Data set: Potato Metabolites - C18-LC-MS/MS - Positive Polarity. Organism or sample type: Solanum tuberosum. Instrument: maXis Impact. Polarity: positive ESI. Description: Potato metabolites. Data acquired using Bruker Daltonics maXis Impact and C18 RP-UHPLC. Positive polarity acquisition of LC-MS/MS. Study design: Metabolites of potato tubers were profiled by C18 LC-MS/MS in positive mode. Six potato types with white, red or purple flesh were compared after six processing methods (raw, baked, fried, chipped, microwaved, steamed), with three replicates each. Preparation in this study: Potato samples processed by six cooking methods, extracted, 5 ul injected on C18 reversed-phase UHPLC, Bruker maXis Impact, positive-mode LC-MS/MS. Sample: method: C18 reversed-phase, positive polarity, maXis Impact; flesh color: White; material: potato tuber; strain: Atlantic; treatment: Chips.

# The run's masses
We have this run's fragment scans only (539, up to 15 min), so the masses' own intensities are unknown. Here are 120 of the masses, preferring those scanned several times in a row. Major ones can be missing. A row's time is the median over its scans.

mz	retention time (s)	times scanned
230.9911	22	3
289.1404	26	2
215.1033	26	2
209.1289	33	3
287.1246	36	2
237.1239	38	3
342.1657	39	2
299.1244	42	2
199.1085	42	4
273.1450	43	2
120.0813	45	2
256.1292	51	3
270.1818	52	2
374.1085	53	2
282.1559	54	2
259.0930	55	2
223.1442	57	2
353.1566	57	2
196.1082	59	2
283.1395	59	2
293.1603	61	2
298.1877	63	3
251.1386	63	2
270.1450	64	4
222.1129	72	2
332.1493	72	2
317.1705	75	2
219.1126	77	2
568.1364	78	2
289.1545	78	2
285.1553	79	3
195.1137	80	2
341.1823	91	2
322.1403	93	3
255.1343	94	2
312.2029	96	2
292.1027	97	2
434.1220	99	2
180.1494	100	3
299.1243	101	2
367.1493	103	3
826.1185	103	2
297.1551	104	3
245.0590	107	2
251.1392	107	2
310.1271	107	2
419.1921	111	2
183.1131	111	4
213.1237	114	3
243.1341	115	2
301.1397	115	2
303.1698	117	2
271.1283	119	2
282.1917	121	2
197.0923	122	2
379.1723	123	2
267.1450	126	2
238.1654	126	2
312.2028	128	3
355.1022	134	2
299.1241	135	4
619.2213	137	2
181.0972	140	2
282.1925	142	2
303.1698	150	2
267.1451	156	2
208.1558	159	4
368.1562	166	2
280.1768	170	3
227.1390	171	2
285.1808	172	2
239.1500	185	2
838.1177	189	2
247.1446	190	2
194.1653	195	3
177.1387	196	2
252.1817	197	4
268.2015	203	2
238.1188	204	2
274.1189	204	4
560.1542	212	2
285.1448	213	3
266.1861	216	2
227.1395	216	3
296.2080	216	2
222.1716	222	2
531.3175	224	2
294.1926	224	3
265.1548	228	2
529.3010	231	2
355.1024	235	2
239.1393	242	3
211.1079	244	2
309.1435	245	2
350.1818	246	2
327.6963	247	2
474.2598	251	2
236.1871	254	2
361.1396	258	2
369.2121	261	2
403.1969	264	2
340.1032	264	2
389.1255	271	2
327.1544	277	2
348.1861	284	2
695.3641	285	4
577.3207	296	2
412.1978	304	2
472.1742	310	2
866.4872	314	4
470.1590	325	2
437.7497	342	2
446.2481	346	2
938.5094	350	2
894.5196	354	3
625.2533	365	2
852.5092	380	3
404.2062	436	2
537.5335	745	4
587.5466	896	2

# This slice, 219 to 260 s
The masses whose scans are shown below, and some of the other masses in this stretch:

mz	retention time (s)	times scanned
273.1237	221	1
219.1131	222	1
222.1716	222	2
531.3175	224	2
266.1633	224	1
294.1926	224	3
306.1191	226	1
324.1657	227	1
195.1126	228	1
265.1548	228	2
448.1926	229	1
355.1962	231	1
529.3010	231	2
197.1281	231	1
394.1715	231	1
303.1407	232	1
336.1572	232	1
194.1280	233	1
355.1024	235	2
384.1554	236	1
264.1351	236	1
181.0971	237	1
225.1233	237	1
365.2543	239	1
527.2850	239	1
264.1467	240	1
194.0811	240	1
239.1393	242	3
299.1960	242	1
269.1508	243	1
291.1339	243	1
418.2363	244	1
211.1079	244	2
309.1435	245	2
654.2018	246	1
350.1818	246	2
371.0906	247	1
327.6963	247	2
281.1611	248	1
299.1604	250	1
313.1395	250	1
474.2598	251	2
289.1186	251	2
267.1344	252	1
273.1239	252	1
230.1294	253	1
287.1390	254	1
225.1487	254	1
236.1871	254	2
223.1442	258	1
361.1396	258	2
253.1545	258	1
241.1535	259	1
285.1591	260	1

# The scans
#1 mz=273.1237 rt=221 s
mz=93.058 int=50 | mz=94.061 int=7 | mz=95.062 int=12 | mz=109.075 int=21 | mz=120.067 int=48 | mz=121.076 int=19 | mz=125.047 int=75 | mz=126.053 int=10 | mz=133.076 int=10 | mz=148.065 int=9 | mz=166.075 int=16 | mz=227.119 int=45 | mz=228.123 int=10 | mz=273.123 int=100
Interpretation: Ion C15H17N2O3+, likely [M+H]+ of C15H16N2O3; structure open.
Fragment ions:
  93.058 = C6H7N+•
  109.075 = C6H9N2+
  120.067 = C7H8N2+•
  121.076 = C7H9N2+
  125.047 = C6H7NO2+•
  133.076 = C8H9N2+
  227.119 = C14H15N2O+ (loss of CH2O2)
  273.123 = precursor

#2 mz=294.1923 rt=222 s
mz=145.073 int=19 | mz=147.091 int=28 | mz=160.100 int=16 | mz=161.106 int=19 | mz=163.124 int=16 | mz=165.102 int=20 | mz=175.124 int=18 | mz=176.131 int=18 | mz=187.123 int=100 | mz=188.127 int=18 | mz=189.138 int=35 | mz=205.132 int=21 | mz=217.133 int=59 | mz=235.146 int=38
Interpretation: Unassigned.

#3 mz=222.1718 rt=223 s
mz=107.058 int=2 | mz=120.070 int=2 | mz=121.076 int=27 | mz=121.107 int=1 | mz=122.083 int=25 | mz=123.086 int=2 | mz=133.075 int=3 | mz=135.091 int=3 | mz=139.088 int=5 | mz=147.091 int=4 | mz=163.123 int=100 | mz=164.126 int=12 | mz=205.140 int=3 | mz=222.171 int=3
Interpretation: Ion C11H20N5+, likely [M+H]+ of C11H19N5; structure open. Likely class: Diazines.
Fragment ions:
  121.076 = C7H9N2+
  122.083 = C7H10N2+•
  163.123 = C10H15N2+ (loss of CH5N3)
  222.171 = precursor

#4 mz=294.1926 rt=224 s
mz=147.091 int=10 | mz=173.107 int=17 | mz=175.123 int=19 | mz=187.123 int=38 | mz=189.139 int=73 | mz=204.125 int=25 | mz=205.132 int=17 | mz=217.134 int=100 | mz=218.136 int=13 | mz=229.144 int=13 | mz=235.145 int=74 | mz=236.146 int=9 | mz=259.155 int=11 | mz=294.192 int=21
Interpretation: The ion is best explained as C14H24N5O2+.
Fragment ions:
  147.091 = C9H11N2+
  173.107 = C11H13N2+
  175.123 = C11H15N2+
  187.123 = C12H15N2+
  189.139 = C12H17N2+
  204.125 = C10H14N5+ (loss of C4H10O2)
  217.134 = C13H17N2O+ (loss of CH7N3O)
  229.144 = C13H17N4+
  235.145 = C13H19N2O2+ (loss of CH5N3)
  259.155 = C14H19N4O+ (loss of H2O + NH3)
  294.192 = precursor

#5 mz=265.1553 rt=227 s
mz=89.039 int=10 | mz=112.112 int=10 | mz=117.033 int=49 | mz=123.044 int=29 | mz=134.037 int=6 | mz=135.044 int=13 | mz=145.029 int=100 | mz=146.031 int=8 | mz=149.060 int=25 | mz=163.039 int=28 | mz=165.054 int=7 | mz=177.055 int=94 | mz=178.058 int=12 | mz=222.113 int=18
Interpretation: Tentative: Feruloylputrescine (C14H20N2O3, [M+H]+), C(=Cc1ccc(O)c(OC)c1)C(=O)NCCCCN, or a close isomer.
Fragment ions:
  89.039 = C7H5+
  117.033 = C8H5O+
  135.044 = C8H7O2+
  145.029 = C9H5O2+
  149.060 = C9H9O2+
  163.039 = C9H7O3+
  177.055 = C10H9O3+ (loss of C4H12N2)

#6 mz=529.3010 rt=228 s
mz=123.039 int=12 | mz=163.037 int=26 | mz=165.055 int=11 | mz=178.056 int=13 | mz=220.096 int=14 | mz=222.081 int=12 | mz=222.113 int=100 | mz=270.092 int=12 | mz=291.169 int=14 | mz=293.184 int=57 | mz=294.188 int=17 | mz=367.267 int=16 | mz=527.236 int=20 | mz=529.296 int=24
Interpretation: Best ion formula, uncertain: C28H41N4O6+.
Fragment ions:
  123.039 = C2H7N2O4+
  163.037 = C7H5N3O2+•
  165.055 = C9H9O3+
  220.096 = C12H14NO3+
  222.113 = C12H16NO3+
  270.092 = C19H12NO+
  291.169 = C16H23N2O3+
  529.296 = precursor

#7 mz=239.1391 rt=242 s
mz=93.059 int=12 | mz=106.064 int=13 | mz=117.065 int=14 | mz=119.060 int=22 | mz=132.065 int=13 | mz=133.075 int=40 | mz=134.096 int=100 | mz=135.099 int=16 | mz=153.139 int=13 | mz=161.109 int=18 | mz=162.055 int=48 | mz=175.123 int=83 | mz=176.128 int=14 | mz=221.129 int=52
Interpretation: Ion C12H19N2O3+, likely [M+H]+ of C12H18N2O3; structure open.
Fragment ions:
  106.064 = C7H8N+
  117.065 = C4H9N2O2+
  119.060 = C7H7N2+
  132.065 = C5H10NO3+
  133.075 = C8H9N2+
  134.096 = C9H12N+
  153.139 = C9H17N2+ (loss of C3H2O3)
  162.055 = C9H8NO2+
  175.123 = C11H15N2+ (loss of CH2O2 + H2O)
  221.129 = C12H17N2O2+ (loss of H2O)

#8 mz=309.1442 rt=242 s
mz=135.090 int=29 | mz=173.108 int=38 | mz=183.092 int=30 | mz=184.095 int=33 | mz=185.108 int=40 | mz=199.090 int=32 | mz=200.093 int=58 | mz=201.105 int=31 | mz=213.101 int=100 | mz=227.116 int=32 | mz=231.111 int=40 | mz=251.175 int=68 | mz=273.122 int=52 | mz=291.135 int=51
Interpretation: Best ion formula, uncertain: C15H21N2O5+. A better scan would help confirm this.
Fragment ions:
  173.108 = C11H13N2+
  183.092 = C12H11N2+
  185.108 = C12H13N2+
  200.093 = C9H14NO4+
  213.101 = C13H13N2O+
  227.116 = C11H17NO4+•
  231.111 = C13H15N2O2+ (loss of C2H6O3)
  273.122 = C15H17N2O3+ (loss of 2 H2O)
  291.135 = C15H19N2O4+ (loss of H2O)

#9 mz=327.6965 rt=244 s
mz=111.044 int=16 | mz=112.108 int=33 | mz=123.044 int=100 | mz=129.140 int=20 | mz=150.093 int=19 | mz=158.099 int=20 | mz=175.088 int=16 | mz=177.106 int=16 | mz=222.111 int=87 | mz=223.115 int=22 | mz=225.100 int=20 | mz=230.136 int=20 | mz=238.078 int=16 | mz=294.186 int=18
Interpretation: Unknown.

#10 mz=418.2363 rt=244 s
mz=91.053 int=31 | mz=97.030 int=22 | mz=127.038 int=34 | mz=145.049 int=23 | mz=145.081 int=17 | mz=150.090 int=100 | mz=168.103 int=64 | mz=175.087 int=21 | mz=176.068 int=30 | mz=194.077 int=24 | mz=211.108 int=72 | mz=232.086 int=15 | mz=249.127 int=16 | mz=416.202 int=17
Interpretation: By mass alone: 97.030 C5H5O2+.

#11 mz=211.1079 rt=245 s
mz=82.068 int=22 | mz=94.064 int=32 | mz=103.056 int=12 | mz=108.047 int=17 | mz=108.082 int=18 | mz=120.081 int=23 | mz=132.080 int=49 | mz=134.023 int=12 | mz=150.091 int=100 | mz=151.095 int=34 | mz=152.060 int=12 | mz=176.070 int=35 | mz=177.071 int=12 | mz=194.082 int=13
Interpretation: Ion C10H15N2O3+, likely [M+H]+ of C10H14N2O3; structure open.
Fragment ions:
  120.081 = C8H10N+ (loss of C2H5NO3)
  132.080 = C9H10N+ (loss of CH5NO3)
  134.023 = C7H4NO2+
  150.091 = C9H12NO+ (loss of CH3NO2)
  176.070 = C10H10NO2+ (loss of H2O + NH3)
  194.082 = C10H12NO3+ (loss of NH3)

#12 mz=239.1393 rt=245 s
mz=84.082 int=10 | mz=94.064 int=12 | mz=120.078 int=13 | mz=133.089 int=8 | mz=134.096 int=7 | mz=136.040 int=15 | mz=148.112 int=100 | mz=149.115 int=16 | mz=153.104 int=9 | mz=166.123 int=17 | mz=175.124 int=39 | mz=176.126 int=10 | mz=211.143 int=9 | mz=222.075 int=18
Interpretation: Best ion formula, uncertain: C12H19N2O3+.
Fragment ions:
  84.082 = C5H10N+
  94.064 = C6H8N+
  134.096 = C9H12N+
  136.040 = C7H6NO2+
  148.112 = C10H14N+ (loss of C2H5NO3)
  166.123 = C10H16NO+ (loss of C2H3NO2)
  175.124 = C11H15N2+ (loss of CH2O2 + H2O)
  211.143 = C11H19N2O2+ (loss of CO)

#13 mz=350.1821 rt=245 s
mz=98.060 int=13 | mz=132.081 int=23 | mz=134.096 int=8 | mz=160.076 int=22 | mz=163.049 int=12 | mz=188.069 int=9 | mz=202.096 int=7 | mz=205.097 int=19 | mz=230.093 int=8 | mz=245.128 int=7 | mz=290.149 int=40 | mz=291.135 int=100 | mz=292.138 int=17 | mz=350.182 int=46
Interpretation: Ion C16H24N5O4+, likely [M+H]+ of C16H23N5O4; structure open.
Fragment ions:
  98.060 = C5H8NO+
  132.081 = C9H10N+
  134.096 = C9H12N+
  160.076 = C10H10NO+
  163.049 = C8H7N2O2+
  202.096 = C11H12N3O+
  205.097 = C11H13N2O2+
  230.093 = C12H12N3O2+
  245.128 = C14H17N2O2+
  290.149 = C15H20N3O3+ (loss of CH4N2O)
  291.135 = C15H19N2O4+ (loss of CH5N3)
  350.182 = precursor

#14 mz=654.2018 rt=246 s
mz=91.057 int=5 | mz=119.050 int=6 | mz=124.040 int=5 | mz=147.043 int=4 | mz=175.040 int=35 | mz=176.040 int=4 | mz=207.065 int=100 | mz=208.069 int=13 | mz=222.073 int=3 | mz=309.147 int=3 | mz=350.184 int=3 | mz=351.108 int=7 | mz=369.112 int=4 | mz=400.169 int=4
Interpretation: Best ion formula, uncertain: C29H36NO16+.
Fragment ions:
  119.050 = C8H7O+
  124.040 = C6H6NO2+
  207.065 = C11H11O4+
  351.108 = C17H19O8+

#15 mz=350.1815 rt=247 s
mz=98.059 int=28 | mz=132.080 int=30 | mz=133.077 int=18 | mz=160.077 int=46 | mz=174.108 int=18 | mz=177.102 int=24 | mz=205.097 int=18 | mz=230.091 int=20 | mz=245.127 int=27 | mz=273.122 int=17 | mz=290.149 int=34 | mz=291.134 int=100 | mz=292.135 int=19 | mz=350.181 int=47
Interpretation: Ion C16H24N5O4+, likely [M+H]+ of C16H23N5O4; structure open. A better scan would help confirm this.
Fragment ions:
  132.080 = C9H10N+
  133.077 = C8H9N2+
  160.077 = C10H10NO+
  177.102 = C10H13N2O+
  205.097 = C11H13N2O2+
  230.091 = C12H12N3O2+
  245.127 = C14H17N2O2+
  290.149 = C15H20N3O3+ (loss of CH4N2O)
  291.134 = C15H19N2O4+ (loss of CH5N3)
  350.181 = precursor

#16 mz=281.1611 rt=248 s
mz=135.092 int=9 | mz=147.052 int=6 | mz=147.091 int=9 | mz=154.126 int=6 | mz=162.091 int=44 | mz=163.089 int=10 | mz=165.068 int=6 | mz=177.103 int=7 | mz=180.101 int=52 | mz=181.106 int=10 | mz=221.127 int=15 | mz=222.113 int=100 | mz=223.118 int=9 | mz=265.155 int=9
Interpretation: By mass alone: 147.091 C9H11N2+. Formula candidates: C13H21N4O3+, score 0.26.

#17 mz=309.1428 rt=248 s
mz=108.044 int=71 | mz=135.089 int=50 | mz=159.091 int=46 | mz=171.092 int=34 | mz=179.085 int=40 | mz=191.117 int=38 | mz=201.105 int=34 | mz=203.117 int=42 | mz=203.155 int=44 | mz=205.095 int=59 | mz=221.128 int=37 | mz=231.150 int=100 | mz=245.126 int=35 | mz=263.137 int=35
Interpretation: Ion C15H21N2O5+, likely [M+H]+ of C15H20N2O5; structure open. A better scan would help confirm this.
Fragment ions:
  108.044 = C6H6NO+
  159.091 = C10H11N2+
  171.092 = C11H11N2+
  179.085 = C14H11+
  191.117 = C11H15N2O+
  203.117 = C12H15N2O+
  203.155 = C13H19N2+
  221.128 = C12H17N2O2+ (loss of C3H4O3)
  231.150 = C14H19N2O+ (loss of CH2O4)
  263.137 = C14H19N2O3+ (loss of CH2O2)

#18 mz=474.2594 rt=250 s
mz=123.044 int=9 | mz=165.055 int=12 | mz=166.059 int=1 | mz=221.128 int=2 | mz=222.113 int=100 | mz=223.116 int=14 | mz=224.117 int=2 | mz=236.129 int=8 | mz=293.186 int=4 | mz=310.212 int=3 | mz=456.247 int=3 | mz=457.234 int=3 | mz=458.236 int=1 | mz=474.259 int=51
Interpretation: [M+H]+ of C25H35N3O6, probably Di-dihydrocaffeoyl spermidine, O=C(CCc1ccc(O)c(O)c1)NCCCCNCCCNC(=O)CCc1ccc(O)c(O)c1.
Possible structures for C25H35N3O6 [M+H]+ (probability):
  Di-dihydrocaffeoyl spermidine, O=C(CCc1ccc(O)c(O)c1)NCCCCNCCCNC(=O)CCc1ccc(O)c(O)c1: 0.80
  NCCCCN(CCCNC(=O)CCc1ccc(O)c(O)c1)C(=O)CCc1ccc(O)c(O)c1: 0.06
  NCCCNCCCCN(C(=O)CCc1ccc(O)c(O)c1)C(=O)CCc1ccc(O)c(O)c1: 0.03
  NCCCN(CCCCNC(=O)CCc1ccc(O)c(O)c1)C(=O)CCc1ccc(O)c(O)c1: 0.03
  none of these: 0.08
Fragment ions:
  123.044 = C7H7O2+
  165.055 = C9H9O3+
  222.113 = C12H16NO3+
  236.129 = C13H18NO3+
  293.186 = C16H25N2O3+
  474.259 = precursor

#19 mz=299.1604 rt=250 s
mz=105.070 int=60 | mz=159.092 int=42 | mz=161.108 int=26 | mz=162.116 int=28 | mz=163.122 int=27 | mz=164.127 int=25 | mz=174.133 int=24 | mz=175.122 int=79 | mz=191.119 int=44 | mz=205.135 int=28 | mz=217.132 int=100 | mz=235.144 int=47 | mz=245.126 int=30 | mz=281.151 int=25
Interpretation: Ion C14H23N2O5+, likely [M+H]+ of C14H22N2O5; structure open.
Possible structures for C14H22N2O5 [M+H]+ (probability):
  CCCc1cccc(NCC(=O)C(O)C(O)C(O)CO)n1 (in silico): 0.11
  Cc1cc(N)c(NCC(=O)C(O)C(O)C(O)CO)cc1C (in silico): 0.03
  none of these: 0.86
Fragment ions:
  105.070 = C8H9+
  159.092 = C10H11N2+
  161.108 = C10H13N2+
  162.116 = C10H14N2+•
  163.122 = C10H15N2+
  164.127 = C7H18NO3+
  175.122 = C11H15N2+
  191.119 = C11H15N2O+
  205.135 = C12H17N2O+ (loss of C2H6O4)
  217.132 = C13H17N2O+
  235.144 = C13H19N2O2+ (loss of CH2O2 + H2O)
  281.151 = C14H21N2O4+ (loss of H2O)

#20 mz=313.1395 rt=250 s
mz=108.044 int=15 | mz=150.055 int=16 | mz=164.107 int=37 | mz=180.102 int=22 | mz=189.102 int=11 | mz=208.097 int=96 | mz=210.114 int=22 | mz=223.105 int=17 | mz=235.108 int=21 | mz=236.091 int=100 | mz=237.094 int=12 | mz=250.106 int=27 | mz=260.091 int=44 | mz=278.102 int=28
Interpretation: Ion C14H21N2O6+, likely [M+H]+ of C14H20N2O6; structure open.
Fragment ions:
  108.044 = C6H6NO+
  150.055 = C8H8NO2+
  164.107 = C10H14NO+
  180.102 = C10H14NO2+
  189.102 = C11H13N2O+
  208.097 = C11H14NO3+
  210.114 = C11H16NO3+
  235.108 = C12H15N2O3+ (loss of C2H6O3)
  236.091 = C12H14NO4+ (loss of C2H7NO2)
  250.106 = C13H16NO4+ (loss of CH5NO2)
  260.091 = C14H14NO4+ (loss of 2 H2O + NH3)
  278.102 = C14H16NO5+ (loss of H2O + NH3)

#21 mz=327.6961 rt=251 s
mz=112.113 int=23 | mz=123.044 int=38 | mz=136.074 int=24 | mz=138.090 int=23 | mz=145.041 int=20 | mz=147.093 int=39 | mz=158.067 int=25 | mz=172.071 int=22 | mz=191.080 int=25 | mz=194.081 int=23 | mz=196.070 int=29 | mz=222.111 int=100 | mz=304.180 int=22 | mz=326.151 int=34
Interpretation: By mass alone: 112.113 C7H14N+.

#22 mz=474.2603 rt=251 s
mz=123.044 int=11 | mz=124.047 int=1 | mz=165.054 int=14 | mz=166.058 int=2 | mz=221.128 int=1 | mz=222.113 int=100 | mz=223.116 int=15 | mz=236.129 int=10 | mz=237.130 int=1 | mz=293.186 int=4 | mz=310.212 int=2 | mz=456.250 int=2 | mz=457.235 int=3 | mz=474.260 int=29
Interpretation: [M+H]+ of C25H35N3O6, probably Di-dihydrocaffeoyl spermidine, O=C(CCc1ccc(O)c(O)c1)NCCCCNCCCNC(=O)CCc1ccc(O)c(O)c1.
Possible structures for C25H35N3O6 [M+H]+ (probability):
  Di-dihydrocaffeoyl spermidine, O=C(CCc1ccc(O)c(O)c1)NCCCCNCCCNC(=O)CCc1ccc(O)c(O)c1: 0.80
  NCCCCN(CCCNC(=O)CCc1ccc(O)c(O)c1)C(=O)CCc1ccc(O)c(O)c1: 0.06
  NCCCNCCCCN(C(=O)CCc1ccc(O)c(O)c1)C(=O)CCc1ccc(O)c(O)c1: 0.03
  NCCCN(CCCCNC(=O)CCc1ccc(O)c(O)c1)C(=O)CCc1ccc(O)c(O)c1: 0.03
  none of these: 0.08
Fragment ions:
  123.044 = C7H7O2+
  165.054 = C9H9O3+
  222.113 = C12H16NO3+
  236.129 = C13H18NO3+
  293.186 = C16H25N2O3+
  474.260 = precursor

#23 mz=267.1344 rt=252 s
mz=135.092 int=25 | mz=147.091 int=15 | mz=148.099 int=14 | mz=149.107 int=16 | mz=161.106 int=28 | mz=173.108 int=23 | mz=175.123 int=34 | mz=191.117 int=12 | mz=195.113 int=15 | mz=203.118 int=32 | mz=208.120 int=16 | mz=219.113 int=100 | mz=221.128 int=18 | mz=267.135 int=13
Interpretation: Ion C13H19N2O4+, likely [M+H]+ of C13H18N2O4; structure open.
Fragment ions:
  135.092 = C8H11N2+
  147.091 = C9H11N2+
  148.099 = C9H12N2+•
  149.107 = C9H13N2+
  161.106 = C10H13N2+
  173.108 = C11H13N2+ (loss of C2H6O4)
  175.123 = C11H15N2+ (loss of C2H4O4)
  191.117 = C11H15N2O+ (loss of C2H4O3)
  195.113 = C10H15N2O2+ (loss of C3H4O2)
  203.118 = C12H15N2O+ (loss of CH2O2 + H2O)
  208.120 = C11H16N2O2+•
  219.113 = C12H15N2O2+ (loss of CH4O2)
  221.128 = C12H17N2O2+ (loss of CH2O2)
  267.135 = precursor

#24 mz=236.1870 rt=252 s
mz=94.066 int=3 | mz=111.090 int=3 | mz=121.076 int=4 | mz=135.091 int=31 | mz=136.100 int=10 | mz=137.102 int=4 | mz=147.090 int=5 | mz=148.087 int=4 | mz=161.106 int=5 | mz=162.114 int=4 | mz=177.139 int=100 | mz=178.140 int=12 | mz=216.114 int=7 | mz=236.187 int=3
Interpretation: Ion C12H22N5+, likely [M+H]+ of C12H21N5; structure open.
Fragment ions:
  121.076 = C7H9N2+
  135.091 = C8H11N2+
  161.106 = C10H13N2+ (loss of C2H9N3)
  177.139 = C11H17N2+ (loss of CH5N3)
  236.187 = precursor

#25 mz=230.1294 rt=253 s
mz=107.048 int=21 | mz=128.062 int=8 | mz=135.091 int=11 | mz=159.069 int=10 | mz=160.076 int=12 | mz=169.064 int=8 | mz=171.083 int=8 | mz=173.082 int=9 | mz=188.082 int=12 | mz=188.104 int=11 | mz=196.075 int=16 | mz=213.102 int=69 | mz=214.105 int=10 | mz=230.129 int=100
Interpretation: Ion C13H16N3O+, likely [M+H]+ of C13H15N3O; structure open. A better scan would help confirm this.
Fragment ions:
  128.062 = C10H8+•
  135.091 = C8H11N2+ (loss of C5H5NO)
  160.076 = C10H10NO+ (loss of C3H6N2)
  169.064 = C12H9O+ (loss of CH7N3)
  188.082 = C10H10N3O+ (loss of C3H6)
  213.102 = C13H13N2O+ (loss of NH3)
  230.129 = precursor

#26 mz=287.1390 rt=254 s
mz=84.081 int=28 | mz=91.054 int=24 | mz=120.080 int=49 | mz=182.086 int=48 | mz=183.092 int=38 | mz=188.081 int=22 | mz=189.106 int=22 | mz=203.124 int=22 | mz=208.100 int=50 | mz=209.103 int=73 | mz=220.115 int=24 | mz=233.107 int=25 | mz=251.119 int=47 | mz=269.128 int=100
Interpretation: Ion C16H19N2O3+, likely [M+H]+ of C16H18N2O3; structure open.

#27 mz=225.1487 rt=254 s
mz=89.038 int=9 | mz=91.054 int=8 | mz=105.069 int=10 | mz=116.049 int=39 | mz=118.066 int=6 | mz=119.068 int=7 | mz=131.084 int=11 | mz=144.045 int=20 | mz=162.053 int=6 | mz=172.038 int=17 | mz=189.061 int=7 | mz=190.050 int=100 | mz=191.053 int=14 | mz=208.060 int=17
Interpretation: Best ion formula, uncertain: C13H21O3+. The call may need more than this one scan. Some main peaks are unassigned, so the spectrum may be mixed.

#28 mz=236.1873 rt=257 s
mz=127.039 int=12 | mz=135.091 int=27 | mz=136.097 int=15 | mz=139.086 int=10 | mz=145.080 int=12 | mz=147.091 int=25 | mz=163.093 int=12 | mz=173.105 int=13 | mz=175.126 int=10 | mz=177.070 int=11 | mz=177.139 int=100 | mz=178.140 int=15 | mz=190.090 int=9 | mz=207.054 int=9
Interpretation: Best ion formula, uncertain: C12H22N5+.
Possible structures for C12H21N5 [M+H]+ (probability):
  NCCNC1CNCC1Cc1cccc(N)n1: 0.29
  Cc1cc(C=NN=C(N)N)c(C)n1CC(C)C: 0.13
  CN1CCCC2(C1)NC(CN)Cc1[nH]cnc12: 0.03
  none of these: 0.55
Fragment ions:
  135.091 = C8H11N2+
  147.091 = C9H11N2+ (loss of C3H11N3)
  177.139 = C11H17N2+ (loss of CH5N3)

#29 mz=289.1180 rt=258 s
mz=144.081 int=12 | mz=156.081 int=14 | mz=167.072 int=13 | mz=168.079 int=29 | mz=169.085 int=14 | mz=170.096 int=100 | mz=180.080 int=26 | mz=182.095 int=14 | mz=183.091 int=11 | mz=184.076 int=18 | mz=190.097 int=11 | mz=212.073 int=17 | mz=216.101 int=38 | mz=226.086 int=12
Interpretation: Appears at about the same time as scan 23, and the two masses fit one molecule, C13H18N2O4, as [M+H]+ there and [M+Na]+ here. Without that clue: Ion C15H17N2O4+, likely [M+H]+ of C15H16N2O4; structure open.
Possible structures for C15H16N2O4 [M+H]+ (probability):
  O=C(O)CCC1NC(C(=O)O)Cc2c1[nH]c1ccccc21: 0.49
  O=C(O)CCC1(C(=O)O)NCCc2c1[nH]c1ccccc21: 0.09
  none of these: 0.42
Fragment ions:
  144.081 = C10H10N+
  156.081 = C11H10N+
  167.072 = C12H9N+•
  168.079 = C9H12O3+•
  170.096 = C12H12N+
  180.080 = C13H10N+
  182.095 = C10H14O3+•
  183.091 = C12H11N2+
  184.076 = C12H10NO+
  216.101 = C13H14NO2+ (loss of C2H3NO2)
  226.086 = C14H12NO2+ (loss of CH5NO2)

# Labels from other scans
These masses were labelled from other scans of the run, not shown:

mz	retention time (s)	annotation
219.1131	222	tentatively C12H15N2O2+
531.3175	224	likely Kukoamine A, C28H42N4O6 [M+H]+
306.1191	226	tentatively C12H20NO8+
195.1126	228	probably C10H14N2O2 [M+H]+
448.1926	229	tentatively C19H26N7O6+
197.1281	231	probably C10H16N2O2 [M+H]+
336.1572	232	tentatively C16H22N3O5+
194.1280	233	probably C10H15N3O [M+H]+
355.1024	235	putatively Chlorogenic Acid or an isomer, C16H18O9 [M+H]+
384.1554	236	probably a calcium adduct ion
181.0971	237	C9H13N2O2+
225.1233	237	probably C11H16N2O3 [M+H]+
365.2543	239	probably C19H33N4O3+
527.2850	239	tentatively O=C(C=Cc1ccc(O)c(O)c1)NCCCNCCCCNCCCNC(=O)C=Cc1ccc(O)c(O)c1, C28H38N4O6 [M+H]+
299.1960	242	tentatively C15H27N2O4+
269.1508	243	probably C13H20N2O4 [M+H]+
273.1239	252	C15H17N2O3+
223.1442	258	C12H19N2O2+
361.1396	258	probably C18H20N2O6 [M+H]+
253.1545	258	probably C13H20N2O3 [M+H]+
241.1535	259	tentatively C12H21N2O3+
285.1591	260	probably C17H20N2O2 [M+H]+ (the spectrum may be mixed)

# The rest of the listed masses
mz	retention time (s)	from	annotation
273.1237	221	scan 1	probably C15H16N2O3 [M+H]+
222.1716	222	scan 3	probably C11H19N5 [M+H]+
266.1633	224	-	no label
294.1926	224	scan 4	C14H24N5O2+
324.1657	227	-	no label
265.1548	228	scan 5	tentatively Feruloylputrescine or an isomer, C14H20N2O3 [M+H]+
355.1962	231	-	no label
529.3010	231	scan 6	tentatively C28H41N4O6+
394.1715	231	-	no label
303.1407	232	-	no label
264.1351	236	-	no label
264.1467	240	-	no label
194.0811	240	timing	probably [M+H-NH3]+ of the molecule that gives 211.1079 (C10H14N2O3)
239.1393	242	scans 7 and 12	probably C12H18N2O3 [M+H]+
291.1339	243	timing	probably [M+Na]+ of the molecule that gives 269.1508 (C13H20N2O4)
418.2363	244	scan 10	no label
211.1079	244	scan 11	probably C10H14N2O3 [M+H]+
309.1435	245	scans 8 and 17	probably C15H20N2O5 [M+H]+
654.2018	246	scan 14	tentatively C29H36NO16+
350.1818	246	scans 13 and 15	probably C16H23N5O4 [M+H]+
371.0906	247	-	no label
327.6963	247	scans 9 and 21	no label
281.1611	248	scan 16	no label
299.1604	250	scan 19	probably C14H22N2O5 [M+H]+
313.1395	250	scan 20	probably C14H20N2O6 [M+H]+
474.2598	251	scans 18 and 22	likely Di-dihydrocaffeoyl spermidine, C25H35N3O6 [M+H]+
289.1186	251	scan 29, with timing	probably C15H16N2O4 [M+H]+, though it may just be [M+Na]+ of the molecule that gives 267.1344 (C13H18N2O4)
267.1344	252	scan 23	probably C13H18N2O4 [M+H]+
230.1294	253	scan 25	probably C13H15N3O [M+H]+
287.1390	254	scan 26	probably C16H18N2O3 [M+H]+
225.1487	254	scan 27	tentatively C13H21O3+ (the spectrum may be mixed)
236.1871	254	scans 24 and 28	probably C12H21N5 [M+H]+

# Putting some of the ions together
- At 243 s, 2 masses probably come from one molecule, C13H20N2O4: 269.1508 [M+H]+ and 291.1339 [M+Na]+.
- At 244 s, 2 masses probably come from one molecule, C10H14N2O3: 211.1079 [M+H]+ and 194.0811 [M+H-NH3]+.